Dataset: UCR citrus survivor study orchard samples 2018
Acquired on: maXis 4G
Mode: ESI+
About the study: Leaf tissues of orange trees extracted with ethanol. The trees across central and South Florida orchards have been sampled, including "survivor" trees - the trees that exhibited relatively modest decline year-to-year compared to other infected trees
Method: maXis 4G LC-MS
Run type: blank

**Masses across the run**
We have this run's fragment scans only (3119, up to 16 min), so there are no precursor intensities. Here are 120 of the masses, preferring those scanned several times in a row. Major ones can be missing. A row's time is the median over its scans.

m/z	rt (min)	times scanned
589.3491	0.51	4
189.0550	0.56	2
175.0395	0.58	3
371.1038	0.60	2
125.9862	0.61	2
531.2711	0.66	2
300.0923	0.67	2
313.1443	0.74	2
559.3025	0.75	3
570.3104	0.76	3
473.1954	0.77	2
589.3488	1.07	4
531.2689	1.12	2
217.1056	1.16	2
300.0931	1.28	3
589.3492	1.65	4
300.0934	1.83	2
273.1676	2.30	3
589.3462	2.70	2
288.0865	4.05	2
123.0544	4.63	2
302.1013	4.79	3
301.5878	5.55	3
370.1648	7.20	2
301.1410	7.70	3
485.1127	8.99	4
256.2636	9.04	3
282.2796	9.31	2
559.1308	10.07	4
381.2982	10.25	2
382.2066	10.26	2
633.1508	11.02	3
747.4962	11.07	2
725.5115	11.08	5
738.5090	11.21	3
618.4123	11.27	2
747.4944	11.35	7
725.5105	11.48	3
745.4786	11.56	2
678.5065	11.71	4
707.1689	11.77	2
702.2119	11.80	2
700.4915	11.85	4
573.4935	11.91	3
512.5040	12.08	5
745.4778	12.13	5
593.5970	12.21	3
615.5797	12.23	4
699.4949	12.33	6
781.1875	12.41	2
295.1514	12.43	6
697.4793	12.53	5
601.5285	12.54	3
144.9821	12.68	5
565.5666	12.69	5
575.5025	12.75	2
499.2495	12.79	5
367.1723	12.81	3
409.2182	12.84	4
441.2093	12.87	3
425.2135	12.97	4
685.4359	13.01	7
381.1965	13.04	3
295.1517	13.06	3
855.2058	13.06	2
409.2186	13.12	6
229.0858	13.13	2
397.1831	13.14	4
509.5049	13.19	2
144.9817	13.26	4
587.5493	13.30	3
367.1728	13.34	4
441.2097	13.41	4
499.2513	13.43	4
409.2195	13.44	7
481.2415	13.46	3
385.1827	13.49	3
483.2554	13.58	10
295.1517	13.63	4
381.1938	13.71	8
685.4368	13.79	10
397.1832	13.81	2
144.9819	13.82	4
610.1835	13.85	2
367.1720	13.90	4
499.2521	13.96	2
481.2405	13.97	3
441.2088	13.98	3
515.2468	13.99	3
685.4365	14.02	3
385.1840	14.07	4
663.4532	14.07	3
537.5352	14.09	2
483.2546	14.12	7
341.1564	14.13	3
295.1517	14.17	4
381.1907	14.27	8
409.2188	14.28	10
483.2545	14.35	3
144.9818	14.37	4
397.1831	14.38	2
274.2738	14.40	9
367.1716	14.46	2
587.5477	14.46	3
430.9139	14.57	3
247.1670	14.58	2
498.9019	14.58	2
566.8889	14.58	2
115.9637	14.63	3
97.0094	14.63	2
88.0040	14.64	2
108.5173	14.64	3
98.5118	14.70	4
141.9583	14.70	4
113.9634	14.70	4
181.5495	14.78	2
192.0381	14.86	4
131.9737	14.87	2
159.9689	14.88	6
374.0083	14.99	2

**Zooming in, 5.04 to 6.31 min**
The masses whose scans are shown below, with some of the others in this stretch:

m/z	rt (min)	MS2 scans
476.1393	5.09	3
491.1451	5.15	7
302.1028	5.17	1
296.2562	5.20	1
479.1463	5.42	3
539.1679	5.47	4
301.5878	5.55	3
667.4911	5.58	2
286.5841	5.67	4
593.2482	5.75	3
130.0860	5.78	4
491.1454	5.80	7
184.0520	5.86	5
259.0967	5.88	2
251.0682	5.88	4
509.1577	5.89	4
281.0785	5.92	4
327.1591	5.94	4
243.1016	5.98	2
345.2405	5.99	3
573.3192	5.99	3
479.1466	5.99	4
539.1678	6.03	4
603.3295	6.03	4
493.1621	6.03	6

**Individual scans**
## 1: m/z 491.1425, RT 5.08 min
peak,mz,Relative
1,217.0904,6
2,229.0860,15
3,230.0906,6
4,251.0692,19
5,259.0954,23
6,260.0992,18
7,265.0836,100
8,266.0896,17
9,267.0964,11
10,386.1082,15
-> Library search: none. Candidate ion formulas, none certain: C24H24N2NaO8+, score 0.18.

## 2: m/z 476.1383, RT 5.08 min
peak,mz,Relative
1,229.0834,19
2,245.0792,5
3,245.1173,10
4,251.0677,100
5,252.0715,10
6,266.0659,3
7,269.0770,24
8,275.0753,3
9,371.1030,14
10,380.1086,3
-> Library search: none. No confident formula.

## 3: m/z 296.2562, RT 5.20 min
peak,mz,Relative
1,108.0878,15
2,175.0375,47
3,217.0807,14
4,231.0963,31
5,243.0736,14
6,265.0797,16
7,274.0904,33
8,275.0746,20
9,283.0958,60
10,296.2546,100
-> Composition C16H35NNaO2+; not identified further. This ion alone may not settle the call. Much of the strong signal is not assigned to this ion.

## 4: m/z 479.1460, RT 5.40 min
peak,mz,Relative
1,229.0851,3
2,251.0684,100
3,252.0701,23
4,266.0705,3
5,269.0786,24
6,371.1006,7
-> Composition C28H24NaO6+; not identified further. Class: Coumarins and derivatives.
Fragment ions: 251.0684 C14H12NaO3+; 269.0786 C14H14NaO4+

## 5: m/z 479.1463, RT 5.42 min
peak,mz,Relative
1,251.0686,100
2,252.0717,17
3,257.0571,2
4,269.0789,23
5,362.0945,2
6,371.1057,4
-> Composition C28H24NaO6+; not identified further. Class: Coumarins and derivatives.
Fragment ions: 251.0686 C14H12NaO3+; 269.0789 C14H14NaO4+

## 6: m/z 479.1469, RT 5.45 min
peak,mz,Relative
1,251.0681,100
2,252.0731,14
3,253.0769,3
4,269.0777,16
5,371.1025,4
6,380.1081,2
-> Composition C28H24NaO6+; not identified further. Class: Coumarins and derivatives.
Fragment ions: 251.0681 C14H12NaO3+; 269.0777 C14H14NaO4+; 371.1025 C25H16NaO2+

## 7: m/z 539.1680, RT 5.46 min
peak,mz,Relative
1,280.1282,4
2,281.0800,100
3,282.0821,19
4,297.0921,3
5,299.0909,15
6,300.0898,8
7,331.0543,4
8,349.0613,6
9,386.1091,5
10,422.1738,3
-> Composition C30H28NaO8+; not identified further.
Fragment ions: 281.0800 C17H13O4+; 299.0909 C17H15O5+

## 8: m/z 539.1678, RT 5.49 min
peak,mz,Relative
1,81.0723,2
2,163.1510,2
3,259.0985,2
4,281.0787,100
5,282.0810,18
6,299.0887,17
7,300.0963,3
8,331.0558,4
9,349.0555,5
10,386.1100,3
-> Composition C30H28NaO8+; not identified further.
Fragment ions: 281.0787 C15H14NaO4+; 299.0887 C15H16NaO5+

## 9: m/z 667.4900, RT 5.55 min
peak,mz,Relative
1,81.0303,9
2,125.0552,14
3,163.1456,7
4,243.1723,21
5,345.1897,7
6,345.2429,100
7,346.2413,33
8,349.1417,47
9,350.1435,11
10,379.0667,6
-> Ion formula probably C40H68NaO6+.
Fragment ions: 81.0303 C3H6NaO+; 243.1723 C15H24NaO+; 345.2429 C22H33O3+

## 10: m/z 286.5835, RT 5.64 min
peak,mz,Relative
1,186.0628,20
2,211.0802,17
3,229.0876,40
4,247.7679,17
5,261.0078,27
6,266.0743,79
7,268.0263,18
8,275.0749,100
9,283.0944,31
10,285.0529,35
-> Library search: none. No confident formula.

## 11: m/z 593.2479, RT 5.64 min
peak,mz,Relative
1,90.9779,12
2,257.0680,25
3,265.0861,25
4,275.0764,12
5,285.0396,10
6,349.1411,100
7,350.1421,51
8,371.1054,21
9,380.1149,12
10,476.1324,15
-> Ion C33H35F2N2O6+; neutral C33H34F2N2O6, RDBE 17; structure open.
Fragment ions: 275.0764 C15H11F2NO2+•; 285.0396 C15H9O6+

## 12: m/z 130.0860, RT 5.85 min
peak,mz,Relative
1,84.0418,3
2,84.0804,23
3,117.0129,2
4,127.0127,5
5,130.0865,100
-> C6H12NO2+; most likely C6H11NO2 as [M+H]+. No structure assigned. Class: Carboxylic acids and derivatives.
Fragment ions: 84.0804 C5H10N+ loss of CH2O2; 130.0865 C6H12NO2+ (precursor)
Possible structures for C6H11NO2 [M+H]+ (probability): cycloleucine, NC1(C(=O)O)CCCC1: 26%; something else: 74%

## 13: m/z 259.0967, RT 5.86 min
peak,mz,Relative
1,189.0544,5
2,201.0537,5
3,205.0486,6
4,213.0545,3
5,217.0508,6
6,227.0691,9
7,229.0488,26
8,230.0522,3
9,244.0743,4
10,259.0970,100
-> Composition C15H15O4+; not identified further. Class: Coumarins and derivatives.
Fragment ions: 189.0544 C11H9O3+ loss of C4H6O; 201.0537 C12H9O3+ loss of C3H6O; 205.0486 C11H9O4+ loss of C4H6; 213.0545 C13H9O3+ loss of C2H6O; 227.0691 C14H11O3+ loss of CH4O; 229.0488 C13H9O4+ loss of C2H6; 259.0970 C15H15O4+ (precursor)

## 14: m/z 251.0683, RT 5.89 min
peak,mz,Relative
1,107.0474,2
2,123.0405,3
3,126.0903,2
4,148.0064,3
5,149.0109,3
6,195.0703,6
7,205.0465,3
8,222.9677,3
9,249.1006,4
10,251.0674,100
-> Composition C14H12NaO3+; not identified further. This ion alone may not settle the call.

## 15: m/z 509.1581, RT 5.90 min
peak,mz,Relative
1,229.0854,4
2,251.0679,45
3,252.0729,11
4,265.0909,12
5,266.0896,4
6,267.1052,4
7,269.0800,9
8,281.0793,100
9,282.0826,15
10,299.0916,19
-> C29H26NaO7+; most likely C29H26O7 as [M+Na]+. No structure assigned. A better scan would help confirm this.
Fragment ions: 251.0679 C14H12NaO3+; 269.0800 C16H13O4+; 299.0916 C17H15O5+

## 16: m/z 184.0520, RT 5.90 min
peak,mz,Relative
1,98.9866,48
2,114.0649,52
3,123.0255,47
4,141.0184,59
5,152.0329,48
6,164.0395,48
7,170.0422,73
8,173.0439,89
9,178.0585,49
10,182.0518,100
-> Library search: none. No confident formula.

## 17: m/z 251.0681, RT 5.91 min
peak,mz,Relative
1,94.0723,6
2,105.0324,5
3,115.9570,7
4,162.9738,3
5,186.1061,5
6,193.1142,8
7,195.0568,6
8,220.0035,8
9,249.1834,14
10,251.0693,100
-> Composition C14H12NaO3+; not identified further. This ion alone may not settle the call.

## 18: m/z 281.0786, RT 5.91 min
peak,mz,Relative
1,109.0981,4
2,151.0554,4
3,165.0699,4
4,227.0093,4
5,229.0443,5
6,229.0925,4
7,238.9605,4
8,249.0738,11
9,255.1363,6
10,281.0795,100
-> Composition C15H14NaO4+; not identified further. This ion alone may not settle the call.

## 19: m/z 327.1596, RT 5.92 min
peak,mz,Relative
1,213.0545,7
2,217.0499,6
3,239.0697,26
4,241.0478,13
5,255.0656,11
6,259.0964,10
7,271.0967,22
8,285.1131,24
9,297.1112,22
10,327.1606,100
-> C20H23O4+; most likely C20H22O4 as [M+H]+. No structure assigned.
Fragment ions: 213.0545 C13H9O3+; 217.0499 C12H9O4+; 239.0697 C15H11O3+ loss of C5H12O; 255.0656 C15H11O4+ loss of C5H12; 259.0964 C15H15O4+ loss of C5H8; 271.0967 C16H15O4+ loss of C4H8; 285.1131 C17H17O4+ loss of C3H6; 297.1112 C18H17O4+ loss of C2H6; 327.1606 C20H23O4+ (precursor)
Possible structures for C20H22O4 [M+H]+ (probability): Dentatin, C=CC(C)(C)c1c2c(c(OC)c3ccc(=O)oc13)C=CC(C)(C)O2: 29%; C=CC(C)(C)c1c(OC)c2c(c3ccc(=O)oc13)OC(C)(C)C=C2: 17%; something else: 54%

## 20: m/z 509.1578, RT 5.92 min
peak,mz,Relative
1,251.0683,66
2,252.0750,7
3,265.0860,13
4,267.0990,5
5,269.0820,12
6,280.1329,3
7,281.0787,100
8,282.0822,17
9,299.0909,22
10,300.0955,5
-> C29H26NaO7+; most likely C29H26O7 as [M+Na]+. No structure assigned. A better scan would help confirm this.
Fragment ions: 251.0683 C14H12NaO3+; 265.0860 C17H13O3+; 267.0990 C15H16NaO3+; 269.0820 C16H13O4+; 281.0787 C15H14NaO4+; 299.0909 C17H15O5+

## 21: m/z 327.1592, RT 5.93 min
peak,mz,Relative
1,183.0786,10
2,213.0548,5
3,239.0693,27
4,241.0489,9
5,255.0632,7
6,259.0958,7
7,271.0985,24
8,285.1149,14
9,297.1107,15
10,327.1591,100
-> C20H23O4+; most likely C20H22O4 as [M+H]+. No structure assigned.

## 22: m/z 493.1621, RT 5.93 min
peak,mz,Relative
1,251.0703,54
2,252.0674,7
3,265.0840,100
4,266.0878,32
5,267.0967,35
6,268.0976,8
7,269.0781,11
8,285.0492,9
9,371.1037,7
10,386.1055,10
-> Ion formula probably C29H26NaO6+.
Fragment ions: 251.0703 C16H11O3+; 265.0840 C15H14NaO3+; 269.0781 C14H14NaO4+; 371.1037 C25H16NaO2+

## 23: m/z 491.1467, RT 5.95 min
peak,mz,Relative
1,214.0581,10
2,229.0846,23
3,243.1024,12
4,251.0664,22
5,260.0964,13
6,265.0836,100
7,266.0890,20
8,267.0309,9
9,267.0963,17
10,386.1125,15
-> Ion formula probably C29H24NaO6+. This ion alone may not settle the call.
Fragment ions: 243.1024 C15H15O3+; 251.0664 C14H12NaO3+; 265.0836 C15H14NaO3+; 386.1125 C22H19NaO5+•

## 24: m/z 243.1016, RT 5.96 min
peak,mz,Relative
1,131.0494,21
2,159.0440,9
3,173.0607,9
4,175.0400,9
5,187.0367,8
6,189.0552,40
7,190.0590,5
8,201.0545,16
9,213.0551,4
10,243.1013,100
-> Composition C15H15O3+; not identified further. Class: Coumarins and derivatives.
Fragment ions: 131.0494 C9H7O+; 159.0440 C10H7O2+ loss of C5H8O; 189.0552 C11H9O3+ loss of C4H6; 201.0545 C12H9O3+ loss of C3H6; 213.0551 C13H9O3+ loss of C2H6; 243.1013 C15H15O3+ (precursor)

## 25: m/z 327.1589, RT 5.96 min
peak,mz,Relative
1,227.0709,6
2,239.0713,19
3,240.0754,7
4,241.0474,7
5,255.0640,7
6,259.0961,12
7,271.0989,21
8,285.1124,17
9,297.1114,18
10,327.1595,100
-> C20H23O4+; most likely C20H22O4 as [M+H]+. No structure assigned. A better scan would help confirm this.
Fragment ions: 227.0709 C14H11O3+; 239.0713 C15H11O3+ loss of C5H12O; 255.0640 C15H11O4+ loss of C5H12; 259.0961 C15H15O4+ loss of C5H8; 285.1124 C17H17O4+ loss of C3H6; 297.1114 C18H17O4+ loss of C2H6; 327.1595 C20H23O4+ (precursor)
Possible structures for C20H22O4 [M+H]+ (probability): Dentatin, C=CC(C)(C)c1c2c(c(OC)c3ccc(=O)oc13)C=CC(C)(C)O2: 9%; C=CC(C)(C)c1c(OC)c2c(c3ccc(=O)oc13)OC(C)(C)C=C2: 7%; something else: 84%

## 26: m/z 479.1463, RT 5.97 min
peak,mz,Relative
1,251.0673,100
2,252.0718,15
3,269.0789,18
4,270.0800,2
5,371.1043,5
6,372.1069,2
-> Composition C28H24NaO6+; not identified further. Class: Coumarins and derivatives.
Fragment ions: 251.0673 C14H12NaO3+; 269.0789 C14H14NaO4+; 371.1043 C25H16NaO2+

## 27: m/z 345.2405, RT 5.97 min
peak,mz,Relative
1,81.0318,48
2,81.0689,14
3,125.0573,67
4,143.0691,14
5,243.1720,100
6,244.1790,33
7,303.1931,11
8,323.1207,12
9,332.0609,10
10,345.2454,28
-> Ion formula probably C20H34NaO3+.
Fragment ions: 81.0318 C3H6NaO+; 81.0689 C6H9+; 125.0573 C5H10NaO2+; 243.1720 C15H24NaO+; 303.1931 C17H28NaO3+ loss of C3H6

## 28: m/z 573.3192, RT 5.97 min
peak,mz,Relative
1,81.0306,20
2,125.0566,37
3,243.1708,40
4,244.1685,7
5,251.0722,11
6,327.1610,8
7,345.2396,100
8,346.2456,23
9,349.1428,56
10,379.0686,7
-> Ion formula probably C34H46NaO6+.
Fragment ions: 81.0306 C3H6NaO+; 125.0566 C5H10NaO2+; 243.1708 C15H24NaO+; 345.2396 C20H34NaO3+; 349.1428 C22H21O4+

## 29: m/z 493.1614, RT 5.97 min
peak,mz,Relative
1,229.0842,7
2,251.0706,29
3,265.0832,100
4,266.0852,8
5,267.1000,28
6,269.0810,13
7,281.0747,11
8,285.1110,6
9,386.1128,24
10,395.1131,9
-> C29H26NaO6+; most likely C29H26O6 as [M+Na]+. No structure assigned. A better scan would help confirm this.
Fragment ions: 229.0842 C12H14NaO3+; 251.0706 C16H11O3+; 265.0832 C15H14NaO3+; 269.0810 C16H13O4+

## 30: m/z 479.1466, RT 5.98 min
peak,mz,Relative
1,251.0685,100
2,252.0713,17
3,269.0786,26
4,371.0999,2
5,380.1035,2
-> Composition C28H24NaO6+; not identified further. Class: Coumarins and derivatives.
Fragment ions: 251.0685 C14H12NaO3+; 269.0786 C14H14NaO4+

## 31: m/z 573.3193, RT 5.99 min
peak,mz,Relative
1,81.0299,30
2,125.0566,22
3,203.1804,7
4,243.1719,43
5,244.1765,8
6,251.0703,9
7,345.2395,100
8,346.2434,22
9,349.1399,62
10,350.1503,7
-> Ion formula probably C34H46NaO6+.
Fragment ions: 125.0566 C5H10NaO2+; 203.1804 C15H23+; 243.1719 C15H24NaO+; 251.0703 C16H11O3+; 345.2395 C20H34NaO3+; 349.1399 C20H22NaO4+

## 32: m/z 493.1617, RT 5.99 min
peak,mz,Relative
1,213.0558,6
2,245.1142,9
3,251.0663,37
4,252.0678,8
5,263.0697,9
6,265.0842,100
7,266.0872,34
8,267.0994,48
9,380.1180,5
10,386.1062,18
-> C29H26NaO6+; most likely C29H26O6 as [M+Na]+. No structure assigned. A better scan would help confirm this.
Fragment ions: 245.1142 C13H18NaO3+; 263.0697 C17H11O3+; 265.0842 C15H14NaO3+; 267.0994 C15H16NaO3+

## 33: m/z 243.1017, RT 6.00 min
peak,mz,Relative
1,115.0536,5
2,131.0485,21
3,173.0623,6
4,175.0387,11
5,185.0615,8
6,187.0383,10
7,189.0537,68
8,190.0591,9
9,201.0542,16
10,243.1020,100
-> Composition C15H15O3+; not identified further. Class: Coumarins and derivatives.
Fragment ions: 115.0536 C9H7+; 131.0485 C9H7O+; 175.0387 C10H7O3+ loss of C5H8; 187.0383 C11H7O3+ loss of C4H8; 189.0537 C11H9O3+ loss of C4H6; 201.0542 C12H9O3+ loss of C3H6; 243.1020 C15H15O3+ (precursor)

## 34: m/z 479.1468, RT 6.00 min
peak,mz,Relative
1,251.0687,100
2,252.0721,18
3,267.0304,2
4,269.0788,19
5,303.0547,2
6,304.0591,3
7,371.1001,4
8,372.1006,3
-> Composition C28H24NaO6+; not identified further. Class: Coumarins and derivatives.
Fragment ions: 251.0687 C14H12NaO3+; 269.0788 C14H14NaO4+

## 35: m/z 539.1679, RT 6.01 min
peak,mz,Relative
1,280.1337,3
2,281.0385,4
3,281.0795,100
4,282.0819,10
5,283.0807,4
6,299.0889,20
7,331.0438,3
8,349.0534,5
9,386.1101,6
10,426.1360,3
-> Composition C30H28NaO8+; not identified further.
Fragment ions: 299.0889 C15H16NaO5+

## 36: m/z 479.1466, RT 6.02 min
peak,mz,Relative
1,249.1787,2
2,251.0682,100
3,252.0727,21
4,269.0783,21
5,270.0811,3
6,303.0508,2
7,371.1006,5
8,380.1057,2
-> Composition C28H24NaO6+; not identified further. Class: Coumarins and derivatives.
Fragment ions: 251.0682 C14H12NaO3+; 269.0783 C14H14NaO4+

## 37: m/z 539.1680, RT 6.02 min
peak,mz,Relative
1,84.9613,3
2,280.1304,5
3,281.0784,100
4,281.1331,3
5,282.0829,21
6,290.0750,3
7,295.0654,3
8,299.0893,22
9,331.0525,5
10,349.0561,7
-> Composition C30H28NaO8+; not identified further.
Fragment ions: 281.0784 C15H14NaO4+; 299.0893 C15H16NaO5+

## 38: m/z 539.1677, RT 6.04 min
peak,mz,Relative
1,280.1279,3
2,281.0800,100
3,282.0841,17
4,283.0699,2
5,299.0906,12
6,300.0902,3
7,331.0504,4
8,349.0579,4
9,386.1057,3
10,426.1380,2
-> Composition C30H28NaO8+; not identified further.
Fragment ions: 281.0800 C17H13O4+; 299.0906 C17H15O5+

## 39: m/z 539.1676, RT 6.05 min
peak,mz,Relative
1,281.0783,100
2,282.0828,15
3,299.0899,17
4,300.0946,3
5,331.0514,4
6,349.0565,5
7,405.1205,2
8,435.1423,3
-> Composition C30H28NaO8+; not identified further.
Fragment ions: 281.0783 C15H14NaO4+

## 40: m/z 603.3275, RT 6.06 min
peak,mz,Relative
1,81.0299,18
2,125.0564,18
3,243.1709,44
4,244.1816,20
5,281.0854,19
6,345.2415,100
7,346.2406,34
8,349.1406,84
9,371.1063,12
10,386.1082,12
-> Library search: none. Candidate ion formulas, none certain: C32H47N2O9+, score 0.09.

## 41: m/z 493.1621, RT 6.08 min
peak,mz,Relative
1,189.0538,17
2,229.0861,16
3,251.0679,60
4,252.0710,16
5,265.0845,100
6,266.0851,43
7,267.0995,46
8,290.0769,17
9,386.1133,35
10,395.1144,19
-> C29H26NaO6+; most likely C29H26O6 as [M+Na]+. No structure assigned. A better scan would help confirm this.
Fragment ions: 189.0538 C11H9O3+; 229.0861 C14H13O3+; 251.0679 C14H12NaO3+; 267.0995 C15H16NaO3+

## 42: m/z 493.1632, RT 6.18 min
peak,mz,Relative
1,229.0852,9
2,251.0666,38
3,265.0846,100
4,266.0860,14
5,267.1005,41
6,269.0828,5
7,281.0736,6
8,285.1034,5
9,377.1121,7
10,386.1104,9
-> C29H26NaO6+; most likely C29H26O6 as [M+Na]+. No structure assigned.
Fragment ions: 229.0852 C14H13O3+; 251.0666 C14H12NaO3+; 267.1005 C17H15O3+

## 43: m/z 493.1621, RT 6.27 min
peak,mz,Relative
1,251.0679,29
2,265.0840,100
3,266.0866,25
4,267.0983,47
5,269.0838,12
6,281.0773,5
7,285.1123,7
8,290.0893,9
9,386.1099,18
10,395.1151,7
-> C29H26NaO6+; most likely C29H26O6 as [M+Na]+. No structure assigned. A better scan would help confirm this.
Fragment ions: 251.0679 C14H12NaO3+; 265.0840 C15H14NaO3+; 267.0983 C15H16NaO3+; 281.0773 C15H14NaO4+; 285.1123 C17H17O4+

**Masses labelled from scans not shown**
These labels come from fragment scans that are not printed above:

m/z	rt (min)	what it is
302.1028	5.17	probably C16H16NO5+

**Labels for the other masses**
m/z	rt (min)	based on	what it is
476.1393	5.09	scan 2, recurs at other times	no label (perhaps background, or a peak's tail)
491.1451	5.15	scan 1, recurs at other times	no label (perhaps background, or a peak's tail)
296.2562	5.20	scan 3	probably C16H35NNaO2+ (the spectrum may be mixed)
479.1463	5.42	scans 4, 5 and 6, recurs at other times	C28H24NaO6+ (perhaps background, or a peak's tail)
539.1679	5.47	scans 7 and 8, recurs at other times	C30H28NaO8+ (perhaps background, or a peak's tail)
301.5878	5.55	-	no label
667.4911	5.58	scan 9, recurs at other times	tentatively C40H68NaO6+ (perhaps background, or a peak's tail)
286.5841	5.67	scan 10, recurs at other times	no label (perhaps background, or a peak's tail)
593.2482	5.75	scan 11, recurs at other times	C33H35F2N2O6+ (perhaps background, or a peak's tail)
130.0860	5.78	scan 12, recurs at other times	probably C6H11NO2 [M+H]+ (perhaps background, or a peak's tail)
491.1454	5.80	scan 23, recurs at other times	tentatively C29H24NaO6+ (perhaps background, or a peak's tail)
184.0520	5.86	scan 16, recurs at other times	no label (perhaps background, or a peak's tail)
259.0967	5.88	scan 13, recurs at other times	C15H15O4+ (perhaps background, or a peak's tail)
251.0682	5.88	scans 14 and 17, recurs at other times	probably C14H12NaO3+ (perhaps background, or a peak's tail)
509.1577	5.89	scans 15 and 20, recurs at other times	probably C29H26O7 [M+Na]+ (perhaps background, or a peak's tail)
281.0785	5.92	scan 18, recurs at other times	probably C15H14NaO4+ (perhaps background, or a peak's tail)
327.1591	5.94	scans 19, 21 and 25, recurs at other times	probably C20H22O4 [M+H]+ (perhaps background, or a peak's tail)
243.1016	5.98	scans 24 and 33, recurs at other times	C15H15O3+ (perhaps background, or a peak's tail)
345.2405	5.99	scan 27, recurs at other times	tentatively C20H34NaO3+ (perhaps background, or a peak's tail)
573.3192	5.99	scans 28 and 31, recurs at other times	tentatively C34H46NaO6+ (perhaps background, or a peak's tail)
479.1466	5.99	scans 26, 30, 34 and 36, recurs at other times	C28H24NaO6+ (perhaps background, or a peak's tail)
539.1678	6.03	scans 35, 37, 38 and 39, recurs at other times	C30H28NaO8+ (perhaps background, or a peak's tail)
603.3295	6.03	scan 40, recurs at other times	no label (perhaps background, or a peak's tail)
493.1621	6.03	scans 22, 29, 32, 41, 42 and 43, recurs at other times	probably C29H26O6 [M+Na]+ (perhaps background, or a peak's tail)